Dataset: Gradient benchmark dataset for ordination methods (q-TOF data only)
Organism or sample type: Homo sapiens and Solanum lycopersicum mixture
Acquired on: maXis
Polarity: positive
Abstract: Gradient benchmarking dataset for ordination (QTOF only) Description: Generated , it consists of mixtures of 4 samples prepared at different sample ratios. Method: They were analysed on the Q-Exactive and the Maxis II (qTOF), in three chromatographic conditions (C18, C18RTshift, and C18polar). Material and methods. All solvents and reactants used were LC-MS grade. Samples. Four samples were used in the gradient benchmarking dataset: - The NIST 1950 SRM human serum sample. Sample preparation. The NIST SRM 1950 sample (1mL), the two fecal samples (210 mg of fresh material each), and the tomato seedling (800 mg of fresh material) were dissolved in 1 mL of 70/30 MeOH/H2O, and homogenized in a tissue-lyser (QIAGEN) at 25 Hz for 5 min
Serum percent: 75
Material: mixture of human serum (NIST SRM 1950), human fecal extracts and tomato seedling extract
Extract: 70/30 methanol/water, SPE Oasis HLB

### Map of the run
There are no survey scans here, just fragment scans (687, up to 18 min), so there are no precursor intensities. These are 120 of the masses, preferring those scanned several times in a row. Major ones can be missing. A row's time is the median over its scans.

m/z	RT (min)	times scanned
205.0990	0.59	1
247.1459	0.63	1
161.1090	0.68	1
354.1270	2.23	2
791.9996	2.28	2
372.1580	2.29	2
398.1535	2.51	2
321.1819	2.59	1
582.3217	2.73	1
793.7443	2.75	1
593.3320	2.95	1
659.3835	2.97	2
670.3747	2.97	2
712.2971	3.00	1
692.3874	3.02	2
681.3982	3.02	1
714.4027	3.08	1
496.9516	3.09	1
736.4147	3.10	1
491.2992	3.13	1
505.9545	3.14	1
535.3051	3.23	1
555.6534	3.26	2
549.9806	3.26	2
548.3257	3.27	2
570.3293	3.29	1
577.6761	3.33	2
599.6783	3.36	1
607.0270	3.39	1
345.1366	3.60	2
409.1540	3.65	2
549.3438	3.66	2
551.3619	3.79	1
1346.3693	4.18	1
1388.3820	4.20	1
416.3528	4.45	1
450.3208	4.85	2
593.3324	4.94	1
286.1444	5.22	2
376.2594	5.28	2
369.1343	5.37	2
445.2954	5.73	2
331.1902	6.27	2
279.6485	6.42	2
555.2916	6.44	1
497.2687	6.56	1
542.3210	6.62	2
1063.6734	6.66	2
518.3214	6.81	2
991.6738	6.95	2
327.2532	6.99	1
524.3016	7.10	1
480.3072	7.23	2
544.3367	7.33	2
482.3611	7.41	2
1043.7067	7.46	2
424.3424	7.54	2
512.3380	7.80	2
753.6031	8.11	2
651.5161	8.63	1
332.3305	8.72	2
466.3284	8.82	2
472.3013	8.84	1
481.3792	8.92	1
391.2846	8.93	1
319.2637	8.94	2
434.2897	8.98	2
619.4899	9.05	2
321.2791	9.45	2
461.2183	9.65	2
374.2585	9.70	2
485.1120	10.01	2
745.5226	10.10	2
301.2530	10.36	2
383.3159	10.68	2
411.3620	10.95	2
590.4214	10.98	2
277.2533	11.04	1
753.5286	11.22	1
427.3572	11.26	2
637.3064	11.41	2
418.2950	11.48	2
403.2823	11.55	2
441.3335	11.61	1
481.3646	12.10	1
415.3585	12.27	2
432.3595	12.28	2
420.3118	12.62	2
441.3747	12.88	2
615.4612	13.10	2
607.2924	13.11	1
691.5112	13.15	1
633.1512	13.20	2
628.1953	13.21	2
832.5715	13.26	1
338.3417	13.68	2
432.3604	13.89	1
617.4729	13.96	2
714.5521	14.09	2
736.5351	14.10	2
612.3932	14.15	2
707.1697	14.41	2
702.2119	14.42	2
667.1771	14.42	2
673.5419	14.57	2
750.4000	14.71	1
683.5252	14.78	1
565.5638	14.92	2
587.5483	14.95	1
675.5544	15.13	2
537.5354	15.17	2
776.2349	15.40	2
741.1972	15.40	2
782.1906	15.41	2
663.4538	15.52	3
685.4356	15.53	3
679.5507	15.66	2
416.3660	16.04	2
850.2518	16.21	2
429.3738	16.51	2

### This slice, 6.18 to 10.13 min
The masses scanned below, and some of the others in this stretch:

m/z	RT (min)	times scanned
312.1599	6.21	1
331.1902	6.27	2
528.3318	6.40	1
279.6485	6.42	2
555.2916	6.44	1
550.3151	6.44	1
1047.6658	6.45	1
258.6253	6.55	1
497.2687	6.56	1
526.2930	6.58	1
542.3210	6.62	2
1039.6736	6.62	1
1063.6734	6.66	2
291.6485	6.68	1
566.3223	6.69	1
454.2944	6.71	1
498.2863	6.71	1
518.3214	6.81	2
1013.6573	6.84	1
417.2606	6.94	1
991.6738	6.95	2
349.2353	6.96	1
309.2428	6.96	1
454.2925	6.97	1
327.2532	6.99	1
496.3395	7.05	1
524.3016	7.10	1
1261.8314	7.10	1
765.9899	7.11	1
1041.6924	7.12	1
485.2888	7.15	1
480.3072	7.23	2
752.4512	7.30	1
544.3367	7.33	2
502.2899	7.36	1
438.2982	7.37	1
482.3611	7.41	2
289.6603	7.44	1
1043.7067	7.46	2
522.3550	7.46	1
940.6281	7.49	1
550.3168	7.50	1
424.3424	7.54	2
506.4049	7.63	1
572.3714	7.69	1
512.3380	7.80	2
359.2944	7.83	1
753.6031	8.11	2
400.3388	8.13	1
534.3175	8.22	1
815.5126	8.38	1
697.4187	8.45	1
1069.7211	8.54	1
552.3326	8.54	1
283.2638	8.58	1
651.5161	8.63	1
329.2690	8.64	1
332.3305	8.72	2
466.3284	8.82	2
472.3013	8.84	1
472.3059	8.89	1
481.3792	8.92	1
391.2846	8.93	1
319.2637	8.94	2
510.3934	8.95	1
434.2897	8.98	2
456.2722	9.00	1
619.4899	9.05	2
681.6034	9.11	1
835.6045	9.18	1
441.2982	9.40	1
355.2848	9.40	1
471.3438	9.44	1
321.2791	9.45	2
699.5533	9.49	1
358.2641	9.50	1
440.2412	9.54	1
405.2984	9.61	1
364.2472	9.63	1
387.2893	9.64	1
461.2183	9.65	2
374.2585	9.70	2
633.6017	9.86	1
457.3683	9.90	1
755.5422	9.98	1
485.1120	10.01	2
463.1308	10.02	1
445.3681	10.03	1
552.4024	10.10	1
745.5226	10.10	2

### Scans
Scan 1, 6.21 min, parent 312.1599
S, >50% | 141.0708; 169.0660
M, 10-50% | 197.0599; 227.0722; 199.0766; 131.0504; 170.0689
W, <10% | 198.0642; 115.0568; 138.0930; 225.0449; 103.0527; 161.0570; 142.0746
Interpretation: Ion formula C19H22NO3+; adduct and structure open. Confidence 1.00.
Fragment ions:
m/z 131.0504 C9H7O+
m/z 138.0930 C8H12NO+
m/z 141.0708 C11H9+
m/z 169.0660 C12H9O+
m/z 197.0599 C13H9O2+
m/z 199.0766 C13H11O2+
m/z 227.0722 C14H11O3+ loss of C5H11N

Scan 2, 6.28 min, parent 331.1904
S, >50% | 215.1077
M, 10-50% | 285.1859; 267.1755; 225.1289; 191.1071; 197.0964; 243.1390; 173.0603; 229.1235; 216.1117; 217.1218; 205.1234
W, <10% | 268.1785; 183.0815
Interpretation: Putatively carnosol (C20H26O4, [M+H]+): CC(C)c1cc2c(c(O)c1O)C13CCCC(C)(C)C1CC2OC3=O.
Fragment ions:
m/z 173.0603 C11H9O2+
m/z 183.0815 C13H11O+
m/z 191.1071 C12H15O2+
m/z 197.0964 C14H13O+
m/z 205.1234 C13H17O2+
m/z 215.1077 C14H15O2+
m/z 217.1218 C14H17O2+
m/z 225.1289 C16H17O+
m/z 229.1235 C15H17O2+
m/z 243.1390 C16H19O2+ loss of C4H8O2
m/z 267.1755 C19H23O+ loss of CH2O2 + H2O
m/z 285.1859 C19H25O2+ loss of CH2O2

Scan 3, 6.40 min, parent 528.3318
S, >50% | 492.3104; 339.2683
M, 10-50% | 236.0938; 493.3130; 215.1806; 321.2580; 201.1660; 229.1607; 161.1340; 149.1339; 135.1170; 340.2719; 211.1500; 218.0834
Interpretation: C31H46NO6+; most likely C31H45NO6 as [M+H]+. No structure assigned. Confidence 0.98.
Fragment ions:
m/z 135.1170 C10H15+
m/z 149.1339 C11H17+
m/z 161.1340 C12H17+
m/z 201.1660 C15H21+
m/z 211.1500 C16H19+
m/z 215.1806 C16H23+
m/z 218.0834 C12H12NO3+
m/z 229.1607 C16H21O+
m/z 236.0938 C12H14NO4+
m/z 321.2580 C24H33+
m/z 339.2683 C24H35O+
m/z 492.3104 C31H42NO4+ loss of 2 H2O
Chance of each structure for C31H45NO6 [M+H]+:
CC(CCC(=O)Nc1ccc(O)c(C(=O)O)c1)C1CCC2C3CCC4CC(O)CCC4(C)C3CC(O)C12C (in silico) (18%)
CC(CCC(=O)Nc1ccc(O)c(C(=O)O)c1)C1CCC2C3C(O)CC4CC(O)CCC4(C)C3CCC12C (6%)
none of these (76%)

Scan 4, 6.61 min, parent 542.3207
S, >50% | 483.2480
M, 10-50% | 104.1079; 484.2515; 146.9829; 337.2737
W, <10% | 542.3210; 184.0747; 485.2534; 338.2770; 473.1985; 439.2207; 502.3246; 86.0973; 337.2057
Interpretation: C26H50NNaO7P+; most likely C26H50NO7P as [M+Na]+. No structure assigned. Confidence 0.99.
Fragment ions:
m/z 104.1079 C5H14NO+
m/z 146.9829 C2H5NaO4P+
m/z 483.2480 C23H41NaO7P+ loss of C3H9N
m/z 542.3210 precursor

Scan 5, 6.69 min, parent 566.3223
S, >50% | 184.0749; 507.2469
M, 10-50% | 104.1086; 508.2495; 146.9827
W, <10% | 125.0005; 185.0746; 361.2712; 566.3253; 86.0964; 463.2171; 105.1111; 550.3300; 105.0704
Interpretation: Ion formula C28H50NNaO7P+; adduct and structure open. Confidence 1.00.
Fragment ions:
m/z 104.1086 C5H14NO+
m/z 146.9827 C2H5NaO4P+
m/z 566.3253 precursor

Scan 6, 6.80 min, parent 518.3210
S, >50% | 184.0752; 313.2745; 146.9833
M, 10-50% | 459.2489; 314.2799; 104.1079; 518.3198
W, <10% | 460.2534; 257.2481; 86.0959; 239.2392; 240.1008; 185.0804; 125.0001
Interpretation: Ion formula C24H50NNaO7P+; adduct and structure open. Confidence 1.00.
Fragment ions:
m/z 86.0959 C5H12N+
m/z 104.1079 C5H14NO+
m/z 146.9833 C2H5NaO4P+
m/z 239.2392 C16H31O+
m/z 257.2481 C16H33O2+
m/z 313.2745 C19H37O3+
m/z 459.2489 C21H41NaO7P+ loss of C3H9N
m/z 518.3198 precursor

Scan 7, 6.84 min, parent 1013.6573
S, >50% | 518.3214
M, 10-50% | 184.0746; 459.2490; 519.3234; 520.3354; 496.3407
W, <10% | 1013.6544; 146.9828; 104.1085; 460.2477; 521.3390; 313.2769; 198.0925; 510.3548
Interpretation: Ion formula C48H100N2NaO14P2+; adduct and structure open. Confidence 0.99.
Fragment ions:
m/z 104.1085 C5H14NO+
m/z 146.9828 C2H5NaO4P+

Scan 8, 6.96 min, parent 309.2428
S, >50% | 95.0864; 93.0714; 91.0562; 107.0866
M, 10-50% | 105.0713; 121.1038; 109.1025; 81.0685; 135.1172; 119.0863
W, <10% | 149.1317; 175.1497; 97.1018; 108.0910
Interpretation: Ion formula C19H33O3+; adduct and structure open. Confidence 0.99.
Fragment ions:
m/z 93.0714 C7H9+
m/z 95.0864 C7H11+
m/z 97.1018 C7H13+
m/z 105.0713 C8H9+
m/z 107.0866 C8H11+
m/z 109.1025 C8H13+
m/z 119.0863 C9H11+
m/z 135.1172 C10H15+
m/z 175.1497 C13H19+

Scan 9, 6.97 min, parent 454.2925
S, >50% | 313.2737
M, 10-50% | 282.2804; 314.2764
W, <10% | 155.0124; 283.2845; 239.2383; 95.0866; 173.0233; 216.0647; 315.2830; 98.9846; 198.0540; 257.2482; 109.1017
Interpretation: [M+H]+ of LPE 16:0, C21H44NO7P (rule-based lipid annotation). The spectrum gives chain length, not branching or attachment site.
Fragment ions:
m/z 282.2804 C18H36NO+
m/z 313.2737 C19H37O3+

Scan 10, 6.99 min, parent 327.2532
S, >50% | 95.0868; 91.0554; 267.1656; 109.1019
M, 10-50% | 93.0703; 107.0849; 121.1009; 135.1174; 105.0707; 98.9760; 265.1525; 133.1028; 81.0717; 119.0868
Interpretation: Ion formula C19H35O4+; adduct and structure open. Confidence 1.00.
Fragment ions:
m/z 91.0554 C7H7+
m/z 93.0703 C7H9+
m/z 95.0868 C7H11+
m/z 105.0707 C8H9+
m/z 107.0849 C8H11+
m/z 109.1019 C8H13+
m/z 119.0868 C9H11+
m/z 121.1009 C9H13+
m/z 133.1028 C10H13+
m/z 135.1174 C10H15+

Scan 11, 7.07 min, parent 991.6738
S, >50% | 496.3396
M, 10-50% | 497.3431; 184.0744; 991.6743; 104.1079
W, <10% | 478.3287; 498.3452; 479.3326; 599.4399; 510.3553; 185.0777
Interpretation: Ion formula C48H101N2O14P2+; adduct and structure open. Confidence 0.98. Likely class: Glycerophospholipids.
Fragment ions:
m/z 104.1079 C5H14NO+
m/z 184.0744 C5H15NO4P+
m/z 991.6743 precursor

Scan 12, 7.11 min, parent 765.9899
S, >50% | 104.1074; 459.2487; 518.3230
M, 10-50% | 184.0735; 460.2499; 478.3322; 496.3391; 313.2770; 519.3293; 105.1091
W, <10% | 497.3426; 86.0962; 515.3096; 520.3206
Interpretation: By mass alone: 104.1074 C5H14NO+, 86.0962 C5H12N+.

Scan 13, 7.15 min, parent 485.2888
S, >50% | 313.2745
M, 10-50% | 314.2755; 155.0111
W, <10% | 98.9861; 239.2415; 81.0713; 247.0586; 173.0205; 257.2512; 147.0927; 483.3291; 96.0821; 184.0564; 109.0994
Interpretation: C22H45O9P, seen as [M+H]+: LPG 16:0.
Fragment ions:
m/z 155.0111 C3H8O5P+
m/z 247.0586 C6H16O8P+
m/z 313.2745 C19H37O3+

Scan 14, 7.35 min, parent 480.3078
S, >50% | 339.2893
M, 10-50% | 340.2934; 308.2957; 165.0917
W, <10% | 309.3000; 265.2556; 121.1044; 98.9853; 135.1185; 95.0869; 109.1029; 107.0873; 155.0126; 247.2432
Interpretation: lysophosphatidylethanolamine; LPE 18:1; C23H46NO7P; [M+H]+.
Fragment ions:
m/z 165.0917 C10H13O2+
m/z 308.2957 C20H38NO+
m/z 339.2893 C21H39O3+

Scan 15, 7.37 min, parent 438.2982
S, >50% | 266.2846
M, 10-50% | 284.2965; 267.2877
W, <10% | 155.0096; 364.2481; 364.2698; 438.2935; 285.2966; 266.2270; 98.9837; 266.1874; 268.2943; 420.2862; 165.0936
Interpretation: [M+H]+ of C21H44NO6P. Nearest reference: LPE O-16:1; the fit is partial.
Fragment ions:
m/z 98.9837 H4O4P+
m/z 266.2846 C18H36N+
m/z 284.2965 C18H38NO+

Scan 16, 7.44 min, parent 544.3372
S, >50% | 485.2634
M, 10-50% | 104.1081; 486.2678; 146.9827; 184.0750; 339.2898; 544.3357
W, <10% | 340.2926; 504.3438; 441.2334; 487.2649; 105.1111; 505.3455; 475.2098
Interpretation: Ion formula C26H52NNaO7P+; adduct and structure open. Confidence 1.00.
Fragment ions:
m/z 104.1081 C5H14NO+
m/z 146.9827 C2H5NaO4P+
m/z 485.2634 C23H43NaO7P+ loss of C3H9N
m/z 544.3357 precursor

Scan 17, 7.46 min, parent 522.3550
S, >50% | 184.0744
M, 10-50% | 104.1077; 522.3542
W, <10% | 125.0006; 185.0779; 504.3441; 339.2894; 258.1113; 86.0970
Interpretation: Lipid: LPC 18:1 (C26H52NO7P, [M+H]+).
Fragment ions:
m/z 104.1077 C5H14NO+
m/z 125.0006 C2H6O4P+
m/z 184.0744 C5H15NO4P+
m/z 522.3542 precursor

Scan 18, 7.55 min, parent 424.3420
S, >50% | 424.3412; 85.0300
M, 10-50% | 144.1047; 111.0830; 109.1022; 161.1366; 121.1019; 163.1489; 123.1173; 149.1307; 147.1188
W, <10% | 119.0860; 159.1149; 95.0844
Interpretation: Ion formula C25H46NO4+; adduct and structure open. Confidence 0.98.
Fragment ions:
m/z 85.0300 C4H5O2+
m/z 109.1022 C8H13+
m/z 119.0860 C9H11+
m/z 121.1019 C9H13+
m/z 123.1173 C9H15+
m/z 147.1188 C11H15+
m/z 163.1489 C12H19+
m/z 424.3412 precursor

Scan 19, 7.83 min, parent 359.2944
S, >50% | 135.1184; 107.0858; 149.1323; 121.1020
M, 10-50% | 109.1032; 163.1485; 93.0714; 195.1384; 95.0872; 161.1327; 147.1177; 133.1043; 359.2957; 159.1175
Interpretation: Neutral formula C24H40O3 ([M+H-H2O]+); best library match Lithocholic acid, SMILES CC(CCC(=O)O)C1CCC2C3CCC4CC(O)CCC4(C)C3CCC12C.
Fragment ions:
m/z 95.0872 C7H11+
m/z 107.0858 C8H11+
m/z 121.1020 C9H13+
m/z 135.1184 C10H15+
m/z 147.1177 C11H15+
m/z 149.1323 C11H17+
m/z 159.1175 C12H15+
m/z 161.1327 C12H17+
m/z 163.1485 C12H19+
m/z 195.1384 C12H19O2+
m/z 359.2957 precursor

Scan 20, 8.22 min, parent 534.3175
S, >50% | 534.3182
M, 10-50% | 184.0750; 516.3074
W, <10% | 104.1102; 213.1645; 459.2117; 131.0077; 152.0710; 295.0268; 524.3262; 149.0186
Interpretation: Tentatively the lipid PC 18:2 (C26H48NO8P, [M+H]+). This scan alone may not settle the call. Confidence 0.55.
Fragment ions:
m/z 152.0710 C8H10NO2+
m/z 184.0750 C5H15NO4P+
m/z 213.1645 C16H21+
m/z 516.3074 C26H47NO7P+ loss of H2O
m/z 534.3182 precursor

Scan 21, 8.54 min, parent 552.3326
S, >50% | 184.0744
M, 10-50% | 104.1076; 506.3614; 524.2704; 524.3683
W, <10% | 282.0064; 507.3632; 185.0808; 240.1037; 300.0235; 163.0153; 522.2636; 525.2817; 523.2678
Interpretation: By mass alone: 104.1076 C5H14NO+. Formula candidates: C26H51NO9P+, score 0.09.

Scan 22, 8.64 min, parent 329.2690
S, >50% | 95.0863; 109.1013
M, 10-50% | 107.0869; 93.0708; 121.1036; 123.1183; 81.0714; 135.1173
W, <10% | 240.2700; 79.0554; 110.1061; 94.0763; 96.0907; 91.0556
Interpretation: Level 3: C19H36O4 | [M+H]+ | 1,2-dihydroxyheptadec-16-en-4-yl acetate or isomer | C=CCCCCCCCCCCCC(CC(O)CO)OC(C)=O The isomer Avocadene 1-acetate fits about as well.
Fragment ions:
m/z 79.0554 C6H7+
m/z 81.0714 C6H9+
m/z 91.0556 C7H7+
m/z 93.0708 C7H9+
m/z 95.0863 C7H11+
m/z 107.0869 C8H11+
m/z 109.1013 C8H13+
m/z 123.1183 C9H15+
m/z 135.1173 C10H15+

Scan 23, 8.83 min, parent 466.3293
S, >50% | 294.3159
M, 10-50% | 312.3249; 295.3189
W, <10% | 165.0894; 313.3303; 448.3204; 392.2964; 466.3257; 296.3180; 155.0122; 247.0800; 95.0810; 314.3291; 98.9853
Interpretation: [M+H]+ of LPE O-18:1, C23H48NO6P; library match, given at the level the spectrum supports.
Fragment ions:
m/z 155.0122 C3H8O5P+
m/z 294.3159 C20H40N+
m/z 392.2964 C20H43NO4P+ loss of C3H6O2
m/z 448.3204 C23H47NO5P+ loss of H2O

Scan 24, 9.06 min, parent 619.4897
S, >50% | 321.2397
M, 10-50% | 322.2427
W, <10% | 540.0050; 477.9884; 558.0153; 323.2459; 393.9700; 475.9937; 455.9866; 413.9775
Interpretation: Ion formula C36H68NaO6+; adduct and structure open. Confidence 0.90.
Fragment ions:
m/z 321.2397 C18H34NaO3+

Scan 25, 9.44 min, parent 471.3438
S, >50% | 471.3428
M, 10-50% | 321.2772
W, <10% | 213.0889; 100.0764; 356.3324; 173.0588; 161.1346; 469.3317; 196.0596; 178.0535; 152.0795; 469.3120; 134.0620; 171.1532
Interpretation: Ion formula probably C28H48NaO4+. Confidence 0.60.
Fragment ions:
m/z 161.1346 C12H17+
m/z 173.0588 C9H10NaO2+
m/z 213.0889 C12H14NaO2+
m/z 321.2772 C19H38NaO2+
m/z 471.3428 precursor

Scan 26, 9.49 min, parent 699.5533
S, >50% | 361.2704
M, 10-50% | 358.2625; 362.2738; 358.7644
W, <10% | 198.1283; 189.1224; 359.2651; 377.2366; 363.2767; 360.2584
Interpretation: Formula candidates: C39H75N2O8+, score 0.29.

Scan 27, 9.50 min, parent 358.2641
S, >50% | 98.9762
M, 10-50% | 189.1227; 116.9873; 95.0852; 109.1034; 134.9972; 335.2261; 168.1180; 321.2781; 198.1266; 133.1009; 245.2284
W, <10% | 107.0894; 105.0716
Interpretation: By mass alone: 105.0716 C8H9+.

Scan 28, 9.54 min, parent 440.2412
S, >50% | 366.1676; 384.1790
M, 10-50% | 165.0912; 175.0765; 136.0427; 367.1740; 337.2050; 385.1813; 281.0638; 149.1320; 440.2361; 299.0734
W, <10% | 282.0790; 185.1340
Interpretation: Neutral losses: C4H8 to 384.1790.

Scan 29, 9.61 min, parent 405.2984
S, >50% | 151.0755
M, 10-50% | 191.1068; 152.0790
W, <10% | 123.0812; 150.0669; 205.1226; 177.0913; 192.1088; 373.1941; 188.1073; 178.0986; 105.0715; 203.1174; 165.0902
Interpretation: Tentatively 11'-Carboxy-gamma-chromanol, Cc1c(O)cc2c(c1C)OC(C)(CCCC(C)CCCC(C)CCC(=O)O)CC2 or a related isomer (C25H40O4, [M+H]+). Confidence 0.68.
Fragment ions:
m/z 123.0812 C8H11O+
m/z 151.0755 C9H11O2+
m/z 191.1068 C12H15O2+

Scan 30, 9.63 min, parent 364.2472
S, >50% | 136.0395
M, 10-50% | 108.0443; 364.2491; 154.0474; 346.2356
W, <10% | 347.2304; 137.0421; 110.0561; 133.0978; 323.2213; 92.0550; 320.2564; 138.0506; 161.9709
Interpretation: C21H34NO4+; most likely C21H33NO4 as [M+H]+. No structure assigned. This scan alone may not settle the call. Confidence 0.73.
Fragment ions:
m/z 108.0443 C6H6NO+
m/z 136.0395 C7H6NO2+
m/z 323.2213 C19H31O4+ loss of C2H3N
m/z 364.2491 precursor
Chance of each structure for C21H33NO4 [M+H]+:
2-hydroxy-5-(tetradecanoylamino)benzoic acid, CCCCCCCCCCCCCC(=O)Nc1ccc(O)c(C(=O)O)c1 (14%)
none of these (86%)

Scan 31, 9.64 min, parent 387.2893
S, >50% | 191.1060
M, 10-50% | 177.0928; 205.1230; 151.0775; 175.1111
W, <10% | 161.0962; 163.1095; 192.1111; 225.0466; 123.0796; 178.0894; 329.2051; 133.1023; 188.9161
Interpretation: Appears at about the same time as scan 29, and together they fit one molecule, C25H40O4, as [M+H]+ there and [M+H-H2O]+ here. The ion is then C25H39O3+.

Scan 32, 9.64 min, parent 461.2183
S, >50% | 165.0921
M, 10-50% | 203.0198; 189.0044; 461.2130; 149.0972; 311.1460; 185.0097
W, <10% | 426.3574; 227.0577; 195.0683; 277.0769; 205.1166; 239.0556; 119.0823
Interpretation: Ion formula probably C25H33O8+. Confidence 0.52.
Fragment ions:
m/z 149.0972 C10H13O+
m/z 165.0921 C10H13O2+
m/z 185.0097 C7H5O6+
m/z 189.0044 C6H5O7+
m/z 203.0198 C7H7O7+
m/z 227.0577 C10H11O6+
m/z 239.0556 C11H11O6+
m/z 311.1460 C23H19O+

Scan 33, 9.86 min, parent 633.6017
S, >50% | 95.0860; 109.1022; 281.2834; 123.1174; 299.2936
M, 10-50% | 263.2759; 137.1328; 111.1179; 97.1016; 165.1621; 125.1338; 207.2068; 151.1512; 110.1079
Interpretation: By mass alone: 137.1328 C10H17+, 125.1338 C9H17+, 123.1174 C9H15+, 111.1179 C8H15+, 109.1022 C8H13+, 97.1016 C7H13+, 95.0860 C7H11+.

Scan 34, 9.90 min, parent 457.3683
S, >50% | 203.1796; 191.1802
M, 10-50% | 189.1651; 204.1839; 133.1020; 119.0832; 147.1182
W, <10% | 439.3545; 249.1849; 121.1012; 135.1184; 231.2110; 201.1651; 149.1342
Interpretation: Tentatively Oleanolic acid, CC1(C)CCC2(C(=O)O)CCC3(C)C(=CCC4C5(C)CCC(O)C(C)(C)C5CCC43C)C2C1 or a related isomer (C30H48O3, [M+H]+). Confidence 0.67.
Fragment ions:
m/z 121.1012 C9H13+
m/z 133.1020 C10H13+
m/z 135.1184 C10H15+
m/z 147.1182 C11H15+
m/z 149.1342 C11H17+
m/z 189.1651 C14H21+
m/z 191.1802 C14H23+
m/z 201.1651 C15H21+
m/z 203.1796 C15H23+
m/z 231.2110 C17H27+
m/z 249.1849 C16H25O2+
Chance of each structure for C30H48O3 [M+H]+:
Oleanolic acid, CC1(C)CCC2(C(=O)O)CCC3(C)C(=CCC4C5(C)CCC(O)C(C)(C)C5CCC43C)C2C1 (11%)
Ursolic acid, CC1CCC2(C(=O)O)CCC3(C)C(=CCC4C5(C)CCC(O)C(C)(C)C5CCC43C)C2C1C (11%)
Katonic acid, CC1(C(=O)O)CCC2(C)CCC3(C)C(=CCC4C5(C)CCC(O)C(C)(C)C5CCC43C)C2C1 (7%)
Ursolic acid (Malol), CC1CC(C(=O)O)C2CCC3(C)C(=CCC4C5(C)CCC(O)C(C)(C)C5CCC43C)C2C1C (5%)
Oleanolic Acid (Caryophyllin), CC1(C)CC(C(=O)O)C2CCC3(C)C(=CCC4C5(C)CCC(O)C(C)(C)C5CCC43C)C2C1 (5%)
none of these (61%)

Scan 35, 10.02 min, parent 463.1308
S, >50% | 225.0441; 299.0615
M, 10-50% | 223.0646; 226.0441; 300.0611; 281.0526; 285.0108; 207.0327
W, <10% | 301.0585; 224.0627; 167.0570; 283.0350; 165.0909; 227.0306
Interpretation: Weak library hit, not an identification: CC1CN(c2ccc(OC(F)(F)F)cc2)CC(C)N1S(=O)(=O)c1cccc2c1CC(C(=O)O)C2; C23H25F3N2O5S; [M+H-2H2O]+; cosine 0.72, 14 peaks.

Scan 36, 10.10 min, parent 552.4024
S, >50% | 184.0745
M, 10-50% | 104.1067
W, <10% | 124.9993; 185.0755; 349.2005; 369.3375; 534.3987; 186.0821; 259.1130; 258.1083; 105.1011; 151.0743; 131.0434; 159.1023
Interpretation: Lipid: LPC 20:0 (C28H58NO7P, [M+H]+).
Fragment ions:
m/z 104.1067 C5H14NO+
m/z 124.9993 C2H6O4P+
m/z 184.0745 C5H15NO4P+
m/z 369.3375 C23H45O3+
m/z 534.3987 C28H57NO6P+ loss of H2O

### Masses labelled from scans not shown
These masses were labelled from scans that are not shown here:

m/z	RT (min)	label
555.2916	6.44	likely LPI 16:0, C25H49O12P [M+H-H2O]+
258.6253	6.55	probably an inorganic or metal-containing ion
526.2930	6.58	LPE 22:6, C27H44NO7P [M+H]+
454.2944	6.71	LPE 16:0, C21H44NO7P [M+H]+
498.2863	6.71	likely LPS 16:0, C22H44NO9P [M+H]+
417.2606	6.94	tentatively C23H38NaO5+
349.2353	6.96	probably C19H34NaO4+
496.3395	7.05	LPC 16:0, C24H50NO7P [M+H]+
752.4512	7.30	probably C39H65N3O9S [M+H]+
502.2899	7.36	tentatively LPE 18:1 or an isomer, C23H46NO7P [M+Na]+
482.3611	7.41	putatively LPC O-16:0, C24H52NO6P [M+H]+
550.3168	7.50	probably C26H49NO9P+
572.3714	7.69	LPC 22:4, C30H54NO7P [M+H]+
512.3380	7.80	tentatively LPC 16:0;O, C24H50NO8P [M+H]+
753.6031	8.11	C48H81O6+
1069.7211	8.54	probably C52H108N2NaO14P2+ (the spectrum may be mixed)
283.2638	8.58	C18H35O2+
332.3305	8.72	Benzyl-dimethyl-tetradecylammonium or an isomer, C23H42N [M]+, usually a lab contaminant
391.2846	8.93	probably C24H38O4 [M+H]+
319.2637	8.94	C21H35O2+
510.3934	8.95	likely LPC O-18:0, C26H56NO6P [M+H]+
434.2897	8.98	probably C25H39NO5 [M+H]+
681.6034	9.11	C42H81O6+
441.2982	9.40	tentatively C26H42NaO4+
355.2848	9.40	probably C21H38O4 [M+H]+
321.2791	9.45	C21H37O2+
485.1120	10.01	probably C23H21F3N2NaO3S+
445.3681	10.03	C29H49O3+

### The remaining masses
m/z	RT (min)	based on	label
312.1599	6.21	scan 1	C19H22NO3+
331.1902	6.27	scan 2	putatively carnosol, C20H26O4 [M+H]+
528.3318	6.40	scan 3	probably C31H45NO6 [M+H]+
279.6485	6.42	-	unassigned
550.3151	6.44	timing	probably [M+Na]+ of the molecule that gives 528.3318 (C31H45NO6)
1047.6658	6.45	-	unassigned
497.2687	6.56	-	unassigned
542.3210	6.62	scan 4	probably C26H50NO7P [M+Na]+
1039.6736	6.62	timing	probably [2M+H]+ of the molecule that gives 542.3210 (C26H50NO7P)
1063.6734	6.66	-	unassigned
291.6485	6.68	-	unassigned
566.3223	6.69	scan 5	C28H50NNaO7P+
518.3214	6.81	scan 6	C24H50NNaO7P+
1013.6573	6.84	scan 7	C48H100N2NaO14P2+
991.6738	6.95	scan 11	C48H101N2O14P2+
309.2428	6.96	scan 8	C19H33O3+
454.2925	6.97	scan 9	LPE 16:0, C21H44NO7P [M+H]+
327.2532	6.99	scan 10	C19H35O4+
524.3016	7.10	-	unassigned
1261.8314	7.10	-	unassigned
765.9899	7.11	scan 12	unassigned
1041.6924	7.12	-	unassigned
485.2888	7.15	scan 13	putatively LPG 16:0, C22H45O9P [M+H]+
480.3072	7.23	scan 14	LPE 18:1, C23H46NO7P [M+H]+
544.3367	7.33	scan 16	C26H52NNaO7P+
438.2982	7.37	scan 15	tentatively LPE O-16:1 or an isomer, C21H44NO6P [M+H]+
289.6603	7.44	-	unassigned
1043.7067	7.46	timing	probably [2M+H]+ of the molecule that gives 522.3550 (LPC 18:1)
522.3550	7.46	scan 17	LPC 18:1, C26H52NO7P [M+H]+
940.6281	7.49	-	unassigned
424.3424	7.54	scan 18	C25H46NO4+
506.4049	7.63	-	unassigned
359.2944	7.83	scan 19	putatively Lithocholic acid, C24H40O3 [M+H-H2O]+
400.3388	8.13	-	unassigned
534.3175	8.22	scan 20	tentatively PC 18:2, C26H48NO8P [M+H]+
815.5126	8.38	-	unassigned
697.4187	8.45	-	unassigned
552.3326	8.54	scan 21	unassigned
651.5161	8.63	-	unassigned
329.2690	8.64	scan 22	tentatively 1,2-dihydroxyheptadec-16-en-4-yl acetate or an isomer, C19H36O4 [M+H]+
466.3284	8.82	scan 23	putatively LPE O-18:1, C23H48NO6P [M+H]+
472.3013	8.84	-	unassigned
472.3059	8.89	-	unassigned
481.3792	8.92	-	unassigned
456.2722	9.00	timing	probably [M+Na]+ of the molecule that gives 434.2897 (C25H39NO5)
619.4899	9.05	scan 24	C36H68NaO6+
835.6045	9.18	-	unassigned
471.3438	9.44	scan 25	tentatively C28H48NaO4+
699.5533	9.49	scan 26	unassigned
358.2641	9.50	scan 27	unassigned
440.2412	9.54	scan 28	unassigned
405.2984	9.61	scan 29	tentatively 11'-Carboxy-gamma-chromanol or an isomer, C25H40O4 [M+H]+
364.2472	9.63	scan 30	probably C21H33NO4 [M+H]+
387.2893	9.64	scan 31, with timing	probably [M+H-H2O]+ of the molecule that gives 405.2984 (tentatively 11'-Carboxy-gamma-chromanol or an isomer)
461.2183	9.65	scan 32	tentatively C25H33O8+
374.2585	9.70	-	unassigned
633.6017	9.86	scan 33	unassigned
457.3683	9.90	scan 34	tentatively Oleanolic acid or an isomer, C30H48O3 [M+H]+
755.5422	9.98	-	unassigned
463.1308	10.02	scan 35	unassigned
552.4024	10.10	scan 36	LPC 20:0, C28H58NO7P [M+H]+
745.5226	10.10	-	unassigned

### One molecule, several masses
- At 6.40 min, 2 masses probably come from one molecule, C31H45NO6: 528.3318 [M+H]+ and 550.3151 [M+Na]+.
- At 6.62 min, 2 masses probably come from one molecule, C26H50NO7P: 542.3210 [M+Na]+ and 1039.6736 [2M+H]+.
- At 7.46 min, 2 masses probably come from one molecule, LPC 18:1 (C26H52NO7P): 522.3550 [M+H]+ and 1043.7067 [2M+H]+.
- At 8.98 min, 2 masses probably come from one molecule, C25H39NO5: 434.2897 [M+H]+ and 456.2722 [M+Na]+.
- At 9.61 min, 2 masses probably come from one molecule, tentatively 11'-Carboxy-gamma-chromanol or an isomer (C25H40O4): 405.2984 [M+H]+ and 387.2893 [M+H-H2O]+.